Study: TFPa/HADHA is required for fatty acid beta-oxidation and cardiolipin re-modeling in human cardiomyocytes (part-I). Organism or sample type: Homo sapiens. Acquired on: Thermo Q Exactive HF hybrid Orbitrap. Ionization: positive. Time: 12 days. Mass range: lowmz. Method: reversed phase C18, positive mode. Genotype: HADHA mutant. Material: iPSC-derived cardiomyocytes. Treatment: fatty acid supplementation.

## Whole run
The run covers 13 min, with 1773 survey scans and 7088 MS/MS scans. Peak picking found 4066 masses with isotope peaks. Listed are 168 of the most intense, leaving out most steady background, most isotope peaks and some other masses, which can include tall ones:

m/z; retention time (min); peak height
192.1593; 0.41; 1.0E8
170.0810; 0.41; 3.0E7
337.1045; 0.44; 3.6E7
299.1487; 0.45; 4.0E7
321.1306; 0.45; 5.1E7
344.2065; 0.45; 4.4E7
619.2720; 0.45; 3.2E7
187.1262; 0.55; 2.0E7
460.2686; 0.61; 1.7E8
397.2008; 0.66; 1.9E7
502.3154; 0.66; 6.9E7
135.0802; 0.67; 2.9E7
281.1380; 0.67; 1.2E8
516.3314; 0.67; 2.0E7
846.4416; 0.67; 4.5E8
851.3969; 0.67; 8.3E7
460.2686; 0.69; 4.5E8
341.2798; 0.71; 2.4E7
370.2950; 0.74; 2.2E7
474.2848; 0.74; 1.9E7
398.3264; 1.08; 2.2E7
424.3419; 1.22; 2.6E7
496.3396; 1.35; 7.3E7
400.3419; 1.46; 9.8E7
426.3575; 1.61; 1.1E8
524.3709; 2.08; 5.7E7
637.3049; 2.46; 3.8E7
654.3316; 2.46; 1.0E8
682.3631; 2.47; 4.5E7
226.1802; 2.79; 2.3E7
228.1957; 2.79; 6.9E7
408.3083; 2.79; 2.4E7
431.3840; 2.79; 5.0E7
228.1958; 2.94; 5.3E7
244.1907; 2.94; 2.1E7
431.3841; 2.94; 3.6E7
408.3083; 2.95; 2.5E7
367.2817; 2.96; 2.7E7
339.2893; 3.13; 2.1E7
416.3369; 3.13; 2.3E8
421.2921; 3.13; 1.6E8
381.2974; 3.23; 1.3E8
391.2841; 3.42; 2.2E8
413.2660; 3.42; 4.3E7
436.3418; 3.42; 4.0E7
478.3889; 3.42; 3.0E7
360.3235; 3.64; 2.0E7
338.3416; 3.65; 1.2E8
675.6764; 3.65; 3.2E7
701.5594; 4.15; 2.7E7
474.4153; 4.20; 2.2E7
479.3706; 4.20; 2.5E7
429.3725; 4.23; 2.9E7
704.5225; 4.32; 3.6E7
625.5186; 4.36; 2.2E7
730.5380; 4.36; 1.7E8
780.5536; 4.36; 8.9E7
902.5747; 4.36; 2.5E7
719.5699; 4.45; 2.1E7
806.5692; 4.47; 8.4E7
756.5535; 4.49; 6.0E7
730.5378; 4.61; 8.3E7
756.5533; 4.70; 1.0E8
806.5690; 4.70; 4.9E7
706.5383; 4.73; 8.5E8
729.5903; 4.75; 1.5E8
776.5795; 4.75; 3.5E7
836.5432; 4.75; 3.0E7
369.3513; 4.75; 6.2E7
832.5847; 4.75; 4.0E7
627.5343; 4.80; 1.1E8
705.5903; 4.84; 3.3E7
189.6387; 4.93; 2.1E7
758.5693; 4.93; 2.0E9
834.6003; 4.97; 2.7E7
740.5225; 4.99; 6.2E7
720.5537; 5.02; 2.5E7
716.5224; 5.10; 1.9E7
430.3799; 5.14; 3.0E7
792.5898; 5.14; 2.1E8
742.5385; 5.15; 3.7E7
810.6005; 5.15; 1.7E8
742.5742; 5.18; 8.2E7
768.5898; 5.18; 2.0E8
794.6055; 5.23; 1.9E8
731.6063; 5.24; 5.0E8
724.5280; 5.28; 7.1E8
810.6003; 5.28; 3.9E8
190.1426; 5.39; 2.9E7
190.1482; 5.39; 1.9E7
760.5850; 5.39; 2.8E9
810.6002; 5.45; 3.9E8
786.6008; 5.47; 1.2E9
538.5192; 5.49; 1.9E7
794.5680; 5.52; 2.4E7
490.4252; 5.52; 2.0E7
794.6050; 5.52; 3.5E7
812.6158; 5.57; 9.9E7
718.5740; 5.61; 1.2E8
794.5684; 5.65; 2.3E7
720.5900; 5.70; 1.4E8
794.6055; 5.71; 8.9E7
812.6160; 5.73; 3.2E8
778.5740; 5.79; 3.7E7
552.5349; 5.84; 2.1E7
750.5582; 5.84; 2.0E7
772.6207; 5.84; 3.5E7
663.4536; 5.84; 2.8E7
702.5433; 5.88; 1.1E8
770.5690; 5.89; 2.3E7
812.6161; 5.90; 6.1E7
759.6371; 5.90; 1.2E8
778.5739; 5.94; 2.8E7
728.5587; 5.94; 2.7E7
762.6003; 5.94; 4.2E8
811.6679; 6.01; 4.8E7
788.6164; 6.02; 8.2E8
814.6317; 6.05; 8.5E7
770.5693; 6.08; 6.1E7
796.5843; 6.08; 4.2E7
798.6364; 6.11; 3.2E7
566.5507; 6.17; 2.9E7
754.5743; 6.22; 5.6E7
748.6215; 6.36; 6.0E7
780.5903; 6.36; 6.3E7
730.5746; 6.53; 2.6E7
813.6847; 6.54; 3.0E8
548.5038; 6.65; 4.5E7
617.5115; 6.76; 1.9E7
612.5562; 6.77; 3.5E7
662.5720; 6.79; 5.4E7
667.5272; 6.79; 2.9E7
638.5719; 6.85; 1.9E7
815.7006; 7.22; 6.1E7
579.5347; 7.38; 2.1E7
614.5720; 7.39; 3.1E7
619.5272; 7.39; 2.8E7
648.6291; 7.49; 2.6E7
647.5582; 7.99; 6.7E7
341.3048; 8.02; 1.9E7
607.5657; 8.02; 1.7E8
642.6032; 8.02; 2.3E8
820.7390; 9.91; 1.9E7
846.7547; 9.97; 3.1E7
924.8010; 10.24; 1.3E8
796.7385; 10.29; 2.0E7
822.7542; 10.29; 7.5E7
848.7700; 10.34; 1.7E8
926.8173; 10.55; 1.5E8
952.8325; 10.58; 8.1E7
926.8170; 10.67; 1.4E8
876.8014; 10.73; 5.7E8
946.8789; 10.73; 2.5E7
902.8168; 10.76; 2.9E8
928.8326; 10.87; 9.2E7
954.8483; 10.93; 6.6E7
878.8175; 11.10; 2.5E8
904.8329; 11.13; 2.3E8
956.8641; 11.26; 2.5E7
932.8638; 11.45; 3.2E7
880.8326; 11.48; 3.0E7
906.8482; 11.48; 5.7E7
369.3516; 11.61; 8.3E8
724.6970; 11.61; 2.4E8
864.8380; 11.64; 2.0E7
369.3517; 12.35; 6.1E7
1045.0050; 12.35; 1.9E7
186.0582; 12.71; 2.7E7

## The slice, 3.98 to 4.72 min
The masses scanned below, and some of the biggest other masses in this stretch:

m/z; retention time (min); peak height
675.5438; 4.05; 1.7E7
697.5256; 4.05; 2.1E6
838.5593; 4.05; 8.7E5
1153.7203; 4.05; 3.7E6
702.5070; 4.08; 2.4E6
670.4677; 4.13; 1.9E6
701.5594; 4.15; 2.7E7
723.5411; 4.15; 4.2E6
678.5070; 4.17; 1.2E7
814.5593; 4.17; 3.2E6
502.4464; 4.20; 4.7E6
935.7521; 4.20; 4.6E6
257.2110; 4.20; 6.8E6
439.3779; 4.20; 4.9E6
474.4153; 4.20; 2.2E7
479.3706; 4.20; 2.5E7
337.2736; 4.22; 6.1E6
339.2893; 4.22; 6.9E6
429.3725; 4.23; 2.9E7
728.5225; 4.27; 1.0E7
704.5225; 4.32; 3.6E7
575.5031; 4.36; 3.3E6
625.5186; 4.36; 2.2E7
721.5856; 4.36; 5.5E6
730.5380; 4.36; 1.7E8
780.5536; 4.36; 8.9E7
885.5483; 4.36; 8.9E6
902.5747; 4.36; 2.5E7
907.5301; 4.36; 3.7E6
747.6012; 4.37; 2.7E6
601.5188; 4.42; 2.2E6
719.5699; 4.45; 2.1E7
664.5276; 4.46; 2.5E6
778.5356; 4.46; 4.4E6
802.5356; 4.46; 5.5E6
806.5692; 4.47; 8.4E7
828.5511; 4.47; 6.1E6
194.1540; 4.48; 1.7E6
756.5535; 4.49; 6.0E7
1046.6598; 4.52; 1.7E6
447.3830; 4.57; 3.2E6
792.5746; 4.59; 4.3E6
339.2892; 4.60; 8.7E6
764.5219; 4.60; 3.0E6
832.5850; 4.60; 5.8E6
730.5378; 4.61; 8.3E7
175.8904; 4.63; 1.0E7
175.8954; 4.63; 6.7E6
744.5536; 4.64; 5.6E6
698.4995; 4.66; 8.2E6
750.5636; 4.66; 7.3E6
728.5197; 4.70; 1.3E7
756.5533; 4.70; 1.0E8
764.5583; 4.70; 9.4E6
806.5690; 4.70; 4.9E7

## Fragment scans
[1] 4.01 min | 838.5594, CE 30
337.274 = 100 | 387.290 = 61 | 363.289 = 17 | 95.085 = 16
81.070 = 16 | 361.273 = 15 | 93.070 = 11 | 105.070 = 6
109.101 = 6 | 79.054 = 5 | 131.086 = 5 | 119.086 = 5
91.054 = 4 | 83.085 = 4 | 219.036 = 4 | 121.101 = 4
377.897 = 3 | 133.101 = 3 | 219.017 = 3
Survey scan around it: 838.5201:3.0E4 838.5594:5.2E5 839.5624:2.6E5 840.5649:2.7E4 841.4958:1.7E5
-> Composition C46H81NO10P+; not identified further. Class: Glycerophospholipids.
Peaks: 387.290 = C25H39O3+ | 363.289 = C23H39O3+ | 361.273 = C23H37O3+ | 337.274 = C21H37O3+ | 131.086 = C10H11+ | 119.086 = C9H11+ | 109.101 = C8H13+ | 105.070 = C8H9+ | 95.085 = C7H11+ | 93.070 = C7H9+ | 91.054 = C7H7+ | 83.085 = C6H11+ | 81.070 = C6H9+ | 79.054 = C6H7+

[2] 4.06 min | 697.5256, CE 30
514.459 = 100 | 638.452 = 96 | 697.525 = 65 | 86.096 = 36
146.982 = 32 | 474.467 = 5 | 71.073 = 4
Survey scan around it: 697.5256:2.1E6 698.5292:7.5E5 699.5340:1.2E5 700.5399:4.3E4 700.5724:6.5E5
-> [M+Na]+ of SM 32:1;O2, C37H75N2O6P.
Peaks: 697.525 = C37H75N2NaO6P+ (precursor) | 638.452 = C34H66NNaO6P+ (C3H9N lost) | 514.459 = C32H61NNaO2+ | 474.467 = C32H60NO+ | 146.982 = C2H5NaO4P+ | 86.096 = C5H12N+

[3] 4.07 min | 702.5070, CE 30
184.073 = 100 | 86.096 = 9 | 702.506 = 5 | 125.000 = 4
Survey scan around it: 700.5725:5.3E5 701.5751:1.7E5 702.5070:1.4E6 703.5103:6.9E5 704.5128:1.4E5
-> C38H73NO8P+; most likely C38H72NO8P as [M+H]+. No structure assigned. Class: Glycerophospholipids.
Peaks: 702.506 = C38H73NO8P+ (precursor) | 184.073 = C5H15NO4P+ | 125.000 = C2H6O4P+ | 86.096 = C5H12N+

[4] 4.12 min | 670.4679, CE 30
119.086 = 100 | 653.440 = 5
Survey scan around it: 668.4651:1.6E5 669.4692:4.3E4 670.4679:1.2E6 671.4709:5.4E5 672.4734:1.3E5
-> Ion formula probably C40H64NO7+.
Peaks: 653.440 = C40H61O7+ (NH3 lost) | 119.086 = C9H11+

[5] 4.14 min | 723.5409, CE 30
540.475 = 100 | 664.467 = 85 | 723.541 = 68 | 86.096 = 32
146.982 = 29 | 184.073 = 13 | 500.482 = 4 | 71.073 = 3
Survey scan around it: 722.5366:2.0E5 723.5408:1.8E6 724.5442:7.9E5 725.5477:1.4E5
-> [M+Na]+ of SM 34:2;O2, C39H77N2O6P.
Peaks: 723.541 = C39H77N2NaO6P+ (precursor) | 664.467 = C36H68NNaO6P+ (C3H9N lost) | 540.475 = C34H63NNaO2+ | 500.482 = C34H62NO+ | 146.982 = C2H5NaO4P+ | 86.096 = C5H12N+

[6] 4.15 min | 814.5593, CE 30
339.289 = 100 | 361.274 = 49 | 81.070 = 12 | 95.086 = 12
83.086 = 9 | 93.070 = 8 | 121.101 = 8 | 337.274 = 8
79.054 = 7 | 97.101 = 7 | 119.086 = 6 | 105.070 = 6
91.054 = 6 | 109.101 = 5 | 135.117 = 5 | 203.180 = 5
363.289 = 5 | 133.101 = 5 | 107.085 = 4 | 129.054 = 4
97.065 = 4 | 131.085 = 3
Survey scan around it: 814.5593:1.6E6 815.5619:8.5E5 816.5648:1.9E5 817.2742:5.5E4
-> Ion formula probably C44H81NO10P+.
Peaks: 363.289 = C23H39O3+ | 361.274 = C23H37O3+ | 339.289 = C21H39O3+ | 337.274 = C21H37O3+ | 203.180 = C15H23+ | 135.117 = C10H15+ | 133.101 = C10H13+ | 129.054 = C6H9O3+ | 121.101 = C9H13+ | 119.086 = C9H11+ | 109.101 = C8H13+ | 107.085 = C8H11+ | 105.070 = C8H9+ | 97.101 = C7H13+ | 95.086 = C7H11+ | 93.070 = C7H9+ | 91.054 = C7H7+ | 83.086 = C6H11+ | 81.070 = C6H9+ | 79.054 = C6H7+

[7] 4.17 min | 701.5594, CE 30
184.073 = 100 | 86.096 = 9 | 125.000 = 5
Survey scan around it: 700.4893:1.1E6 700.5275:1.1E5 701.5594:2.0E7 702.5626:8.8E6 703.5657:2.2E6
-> Elutes with scan 5, and together they fit one molecule, C39H77N2O6P, as [M+Na]+ there and [M+H]+ here. [M+H]+ of SM 34:2;O2, C39H77N2O6P.
Peaks: 184.073 = C5H15NO4P+ | 125.000 = C2H6O4P+ | 86.096 = C5H12N+

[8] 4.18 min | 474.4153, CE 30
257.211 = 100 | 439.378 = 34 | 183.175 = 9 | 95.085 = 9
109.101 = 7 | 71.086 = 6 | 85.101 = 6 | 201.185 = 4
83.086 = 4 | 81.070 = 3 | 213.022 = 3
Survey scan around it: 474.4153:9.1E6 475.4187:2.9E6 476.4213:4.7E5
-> diacylglycerol; DG 12:0_12:0; C27H52O5; [M+NH4]+. The spectrum gives chain length, not branching or attachment site.
Peaks: 439.378 = C27H51O4+ (H2O + NH3 lost) | 257.211 = C15H29O3+ | 183.175 = C12H23O+ | 109.101 = C8H13+ | 95.085 = C7H11+ | 85.101 = C6H13+ | 71.086 = C5H11+

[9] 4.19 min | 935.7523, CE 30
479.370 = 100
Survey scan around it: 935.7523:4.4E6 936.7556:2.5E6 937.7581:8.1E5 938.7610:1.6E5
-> Appears at about the same time as scan 8, and together they fit one molecule, C27H52O5, as [M+NH4]+ there and [2M+Na]+ here. So this ion is probably C54H104NaO10+.
Peaks: 479.370 = C27H52NaO5+

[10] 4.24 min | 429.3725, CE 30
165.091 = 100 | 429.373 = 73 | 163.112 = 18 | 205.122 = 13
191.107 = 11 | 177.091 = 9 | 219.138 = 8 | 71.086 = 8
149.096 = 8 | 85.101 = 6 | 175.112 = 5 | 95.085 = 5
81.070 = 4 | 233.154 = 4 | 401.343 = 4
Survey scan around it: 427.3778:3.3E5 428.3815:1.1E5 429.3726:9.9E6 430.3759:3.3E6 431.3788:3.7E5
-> Composition C29H49O2+; not identified further. Class: Prenol lipids.
Peaks: 429.373 = C29H49O2+ (precursor) | 219.138 = C14H19O2+ | 205.122 = C13H17O2+ | 191.107 = C12H15O2+ | 177.091 = C11H13O2+ | 175.112 = C12H15O+ | 165.091 = C10H13O2+ | 163.112 = C11H15O+ | 149.096 = C10H13O+ | 95.085 = C7H11+ | 85.101 = C6H13+ | 81.070 = C6H9+ | 71.086 = C5H11+

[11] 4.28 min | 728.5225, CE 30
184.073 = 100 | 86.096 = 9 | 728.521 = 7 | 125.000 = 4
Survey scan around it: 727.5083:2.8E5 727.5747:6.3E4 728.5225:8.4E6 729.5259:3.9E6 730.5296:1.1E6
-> [M+H]+ of PC 32:3, C40H74NO8P.
Peaks: 728.521 = C40H75NO8P+ (precursor) | 184.073 = C5H15NO4P+ | 125.000 = C2H6O4P+ | 86.096 = C5H12N+

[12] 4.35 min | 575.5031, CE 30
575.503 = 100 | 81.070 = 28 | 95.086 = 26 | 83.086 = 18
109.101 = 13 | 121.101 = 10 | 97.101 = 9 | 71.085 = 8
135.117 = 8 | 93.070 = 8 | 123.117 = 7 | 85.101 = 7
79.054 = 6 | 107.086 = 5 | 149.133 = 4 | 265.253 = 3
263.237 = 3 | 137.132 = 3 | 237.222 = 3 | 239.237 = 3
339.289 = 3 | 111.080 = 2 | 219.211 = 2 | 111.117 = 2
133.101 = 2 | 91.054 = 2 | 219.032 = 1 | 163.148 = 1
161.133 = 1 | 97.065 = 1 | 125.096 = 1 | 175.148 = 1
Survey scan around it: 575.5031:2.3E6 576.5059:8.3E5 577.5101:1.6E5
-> C37H67O4+; most likely C37H68O5 as [M+H-H2O]+. No structure assigned. Class: Glycerolipids.
Peaks: 575.503 = C37H67O4+ (precursor) | 339.289 = C21H39O3+ | 265.253 = C18H33O+ | 263.237 = C18H31O+ | 239.237 = C16H31O+ | 237.222 = C16H29O+ | 219.211 = C16H27+ | 149.133 = C11H17+ | 137.132 = C10H17+ | 135.117 = C10H15+ | 133.101 = C10H13+ | 123.117 = C9H15+ | 121.101 = C9H13+ | 111.117 = C8H15+ | 111.080 = C7H11O+ | 109.101 = C8H13+ | 107.086 = C8H11+ | 97.101 = C7H13+ | 95.086 = C7H11+ | 93.070 = C7H9+ | 91.054 = C7H7+ | 85.101 = C6H13+ | 83.086 = C6H11+ | 81.070 = C6H9+ | 79.054 = C6H7+ | 71.085 = C5H11+

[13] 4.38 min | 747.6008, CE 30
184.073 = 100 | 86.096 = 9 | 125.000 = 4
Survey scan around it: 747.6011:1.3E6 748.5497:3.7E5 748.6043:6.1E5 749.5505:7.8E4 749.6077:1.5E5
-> C41H84N2O7P+; most likely C41H83N2O7P as [M+H]+. No structure assigned.
Peaks: 184.073 = C5H15NO4P+ | 125.000 = C2H6O4P+ | 86.096 = C5H12N+

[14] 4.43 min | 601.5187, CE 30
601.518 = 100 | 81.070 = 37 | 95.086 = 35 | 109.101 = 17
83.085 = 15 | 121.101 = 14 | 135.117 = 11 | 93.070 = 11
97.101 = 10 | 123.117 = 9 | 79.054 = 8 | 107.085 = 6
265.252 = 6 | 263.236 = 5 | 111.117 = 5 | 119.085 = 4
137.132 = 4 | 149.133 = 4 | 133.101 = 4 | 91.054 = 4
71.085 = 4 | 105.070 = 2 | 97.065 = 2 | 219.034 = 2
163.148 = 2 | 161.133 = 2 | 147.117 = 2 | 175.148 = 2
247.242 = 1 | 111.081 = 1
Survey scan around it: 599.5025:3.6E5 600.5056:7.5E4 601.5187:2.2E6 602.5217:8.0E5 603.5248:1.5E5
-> C39H69O4+; most likely C39H70O5 as [M+H-H2O]+. No structure assigned. Class: Glycerolipids.
Peaks: 601.518 = C39H69O4+ (precursor) | 265.252 = C18H33O+ | 263.236 = C18H31O+ | 175.148 = C13H19+ | 163.148 = C12H19+ | 161.133 = C12H17+ | 149.133 = C11H17+ | 147.117 = C11H15+ | 137.132 = C10H17+ | 135.117 = C10H15+ | 133.101 = C10H13+ | 123.117 = C9H15+ | 121.101 = C9H13+ | 119.085 = C9H11+ | 111.117 = C8H15+ | 109.101 = C8H13+ | 107.085 = C8H11+ | 105.070 = C8H9+ | 97.101 = C7H13+ | 97.065 = C6H9O+ | 95.086 = C7H11+ | 93.070 = C7H9+ | 91.054 = C7H7+ | 83.085 = C6H11+ | 81.070 = C6H9+ | 79.054 = C6H7+ | 71.085 = C5H11+

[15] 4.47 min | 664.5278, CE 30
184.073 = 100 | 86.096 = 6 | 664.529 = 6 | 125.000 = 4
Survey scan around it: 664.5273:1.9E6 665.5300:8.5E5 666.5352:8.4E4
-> [M+H]+ of PC O-28:0, C36H74NO7P.
Peaks: 664.529 = C36H75NO7P+ (precursor) | 184.073 = C5H15NO4P+ | 86.096 = C5H12N+

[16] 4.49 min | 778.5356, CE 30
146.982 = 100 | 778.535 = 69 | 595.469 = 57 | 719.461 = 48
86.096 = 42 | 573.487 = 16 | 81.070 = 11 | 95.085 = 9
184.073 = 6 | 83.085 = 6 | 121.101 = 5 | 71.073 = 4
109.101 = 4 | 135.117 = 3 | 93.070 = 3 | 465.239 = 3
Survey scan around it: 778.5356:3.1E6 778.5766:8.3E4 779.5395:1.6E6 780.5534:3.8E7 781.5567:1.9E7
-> C42H78NNaO8P+; most likely C42H78NO8P as [M+Na]+. No structure assigned. Class: Glycerophospholipids.
Peaks: 778.535 = C42H78NNaO8P+ (precursor) | 719.461 = C39H69NaO8P+ (C3H9N lost) | 573.487 = C37H65O4+ | 146.982 = C2H5NaO4P+ | 121.101 = C9H13+ | 95.085 = C7H11+ | 86.096 = C5H12N+ | 83.085 = C6H11+ | 81.070 = C6H9+

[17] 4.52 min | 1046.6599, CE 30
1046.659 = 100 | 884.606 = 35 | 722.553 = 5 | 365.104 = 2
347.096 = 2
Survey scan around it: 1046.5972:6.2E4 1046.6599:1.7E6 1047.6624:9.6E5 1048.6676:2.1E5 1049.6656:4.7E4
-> C52H97NNaO18+; most likely C52H97NO18 as [M+Na]+. No structure assigned. Class: Sphingolipids.
Ranked candidates for C52H97NO18 [M+Na]+: CCCCCCCCCCCCCC=CC(O)C(COC1OC(CO)C(OC2OC(CO)C(OC3OC(CO)C(O)C(O)C3O)C(O)C2O)C(O)C1O)NC(=O)CCCCCCCCCCCCCCC: 8% | iGb3Cer d18:1/16:0, CCCCCCCCCCCCCC=CC(O)C(COC1OC(CO)C(OC2OC(CO)C(O)C(OC3OC(CO)C(O)C(O)C3O)C2O)C(O)C1O)NC(=O)CCCCCCCCCCCCCCC: 4% | other: 88%
Peaks: 1046.659 = C52H97NNaO18+ (precursor) | 884.606 = C46H87NNaO13+ | 722.553 = C40H77NNaO8+ | 347.096 = C12H20NaO10+

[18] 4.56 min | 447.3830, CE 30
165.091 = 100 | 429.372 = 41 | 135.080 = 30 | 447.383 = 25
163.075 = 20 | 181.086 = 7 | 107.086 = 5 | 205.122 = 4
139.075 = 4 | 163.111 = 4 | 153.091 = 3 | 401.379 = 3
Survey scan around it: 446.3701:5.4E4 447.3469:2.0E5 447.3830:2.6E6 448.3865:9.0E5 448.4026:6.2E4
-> Composition C29H51O3+; not identified further. Class: Prenol lipids.
Peaks: 447.383 = C29H51O3+ (precursor) | 429.372 = C29H49O2+ (H2O lost) | 205.122 = C13H17O2+ | 181.086 = C10H13O3+ | 165.091 = C10H13O2+ | 163.075 = C10H11O2+ | 135.080 = C9H11O+ | 107.086 = C8H11+

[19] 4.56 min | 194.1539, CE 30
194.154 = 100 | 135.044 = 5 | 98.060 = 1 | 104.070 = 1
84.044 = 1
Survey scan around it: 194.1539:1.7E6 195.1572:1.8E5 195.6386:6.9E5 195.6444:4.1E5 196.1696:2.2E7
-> Ion formula probably C12H20NO+. The call may need more than this one scan.

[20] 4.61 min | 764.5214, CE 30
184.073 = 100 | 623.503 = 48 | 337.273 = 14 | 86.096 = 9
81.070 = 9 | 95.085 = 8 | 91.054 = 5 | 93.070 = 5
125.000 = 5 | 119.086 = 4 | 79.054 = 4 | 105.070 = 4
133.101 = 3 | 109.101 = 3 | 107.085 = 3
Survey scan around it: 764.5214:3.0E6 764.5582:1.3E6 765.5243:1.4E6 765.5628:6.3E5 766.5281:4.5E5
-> Composition C43H75NO8P+; not identified further. Class: Glycerophospholipids.
Peaks: 623.503 = C41H67O4+ | 337.273 = C21H37O3+ | 184.073 = C5H15NO4P+ | 125.000 = C2H6O4P+ | 119.086 = C9H11+ | 95.085 = C7H11+ | 93.070 = C7H9+ | 91.054 = C7H7+ | 86.096 = C5H12N+ | 81.070 = C6H9+ | 79.054 = C6H7+

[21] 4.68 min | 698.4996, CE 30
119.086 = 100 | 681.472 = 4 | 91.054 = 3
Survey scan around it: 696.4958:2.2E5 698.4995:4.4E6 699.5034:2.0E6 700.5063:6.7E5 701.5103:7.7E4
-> Ion formula probably C42H68NO7+.
Peaks: 119.086 = C9H11+

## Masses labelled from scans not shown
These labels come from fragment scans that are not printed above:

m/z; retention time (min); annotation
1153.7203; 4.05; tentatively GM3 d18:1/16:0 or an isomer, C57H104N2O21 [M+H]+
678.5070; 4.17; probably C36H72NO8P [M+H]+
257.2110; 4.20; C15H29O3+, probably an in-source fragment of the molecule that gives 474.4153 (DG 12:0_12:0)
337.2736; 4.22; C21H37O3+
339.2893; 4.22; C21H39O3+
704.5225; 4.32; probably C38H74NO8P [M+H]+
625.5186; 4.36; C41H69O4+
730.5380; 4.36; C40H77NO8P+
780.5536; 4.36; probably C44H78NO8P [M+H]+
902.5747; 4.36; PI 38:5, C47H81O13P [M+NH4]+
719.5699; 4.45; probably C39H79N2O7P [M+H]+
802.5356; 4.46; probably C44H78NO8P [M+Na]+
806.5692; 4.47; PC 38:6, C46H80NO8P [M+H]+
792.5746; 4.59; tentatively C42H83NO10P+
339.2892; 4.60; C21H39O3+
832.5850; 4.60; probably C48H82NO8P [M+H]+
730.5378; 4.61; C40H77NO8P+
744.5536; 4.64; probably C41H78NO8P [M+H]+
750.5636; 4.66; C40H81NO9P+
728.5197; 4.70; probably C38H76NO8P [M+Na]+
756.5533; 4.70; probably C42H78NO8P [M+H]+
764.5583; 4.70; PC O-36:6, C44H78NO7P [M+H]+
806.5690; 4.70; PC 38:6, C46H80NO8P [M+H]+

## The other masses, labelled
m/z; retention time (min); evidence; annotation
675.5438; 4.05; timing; probably [M+H]+ of the molecule that gives 697.5256 (SM 32:1;O2)
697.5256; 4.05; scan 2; SM 32:1;O2, C37H75N2O6P [M+Na]+
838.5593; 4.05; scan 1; C46H81NO10P+
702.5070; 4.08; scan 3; probably C38H72NO8P [M+H]+
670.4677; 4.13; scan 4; tentatively C40H64NO7+
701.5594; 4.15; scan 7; SM 34:2;O2, C39H77N2O6P [M+H]+
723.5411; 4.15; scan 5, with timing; probably [M+Na]+ of the molecule that gives 701.5594 (SM 34:2;O2)
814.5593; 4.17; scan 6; tentatively C44H81NO10P+
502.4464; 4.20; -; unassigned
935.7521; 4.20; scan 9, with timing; probably [2M+Na]+ of the molecule that gives 474.4153 (DG 12:0_12:0)
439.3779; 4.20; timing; probably [M+H-H2O]+ of the molecule that gives 474.4153 (DG 12:0_12:0)
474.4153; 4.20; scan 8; DG 12:0_12:0, C27H52O5 [M+NH4]+
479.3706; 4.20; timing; probably [M+Na]+ of the molecule that gives 474.4153 (DG 12:0_12:0)
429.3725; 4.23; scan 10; C29H49O2+
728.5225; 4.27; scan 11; PC 32:3, C40H74NO8P [M+H]+
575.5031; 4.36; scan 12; probably C37H68O5 [M+H-H2O]+
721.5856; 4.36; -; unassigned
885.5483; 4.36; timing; probably [M+H]+ of the molecule that gives 902.5747 (PI 38:5)
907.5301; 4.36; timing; probably [M+Na]+ of the molecule that gives 902.5747 (PI 38:5)
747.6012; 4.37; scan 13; probably C41H83N2O7P [M+H]+
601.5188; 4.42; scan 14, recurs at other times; probably C39H70O5 [M+H-H2O]+ (perhaps background, or a peak's tail)
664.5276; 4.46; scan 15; PC O-28:0, C36H74NO7P [M+H]+
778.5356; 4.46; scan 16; probably C42H78NO8P [M+Na]+
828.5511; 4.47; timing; probably [M+Na]+ of the molecule that gives 806.5692 (PC 38:6)
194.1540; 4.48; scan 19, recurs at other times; tentatively C12H20NO+ (perhaps background, or a peak's tail)
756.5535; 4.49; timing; probably [M+H]+ of the molecule that gives 778.5356 (C42H78NO8P)
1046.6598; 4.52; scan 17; probably C52H97NO18 [M+Na]+
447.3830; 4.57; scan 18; C29H51O3+
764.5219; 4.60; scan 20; C43H75NO8P+
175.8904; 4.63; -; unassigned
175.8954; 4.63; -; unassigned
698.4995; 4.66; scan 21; tentatively C42H68NO7+

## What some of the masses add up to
- At 4.05 min, 2 masses probably come from one molecule, SM 32:1;O2 (C37H75N2O6P): 697.5256 [M+Na]+ and 675.5438 [M+H]+.
- At 4.15 min, 2 masses probably come from one molecule, SM 34:2;O2 (C39H77N2O6P): 701.5594 [M+H]+ and 723.5411 [M+Na]+.
- At 4.20 min, 5 masses probably come from one molecule, DG 12:0_12:0 (C27H52O5): 474.4153 [M+NH4]+, 479.3706 [M+Na]+, 439.3779 [M+H-H2O]+, 935.7521 [2M+Na]+ and 257.2110 fragment.
- At 4.36 min, 3 masses probably come from one molecule, PI 38:5 (C47H81O13P): 902.5747 [M+NH4]+, 885.5483 [M+H]+ and 907.5301 [M+Na]+.
- At 4.46 min, 2 masses probably come from one molecule, C42H78NO8P: 778.5356 [M+Na]+ and 756.5535 [M+H]+.
- At 4.47 min, 2 masses probably come from one molecule, PC 38:6 (C46H80NO8P): 806.5692 [M+H]+ and 828.5511 [M+Na]+.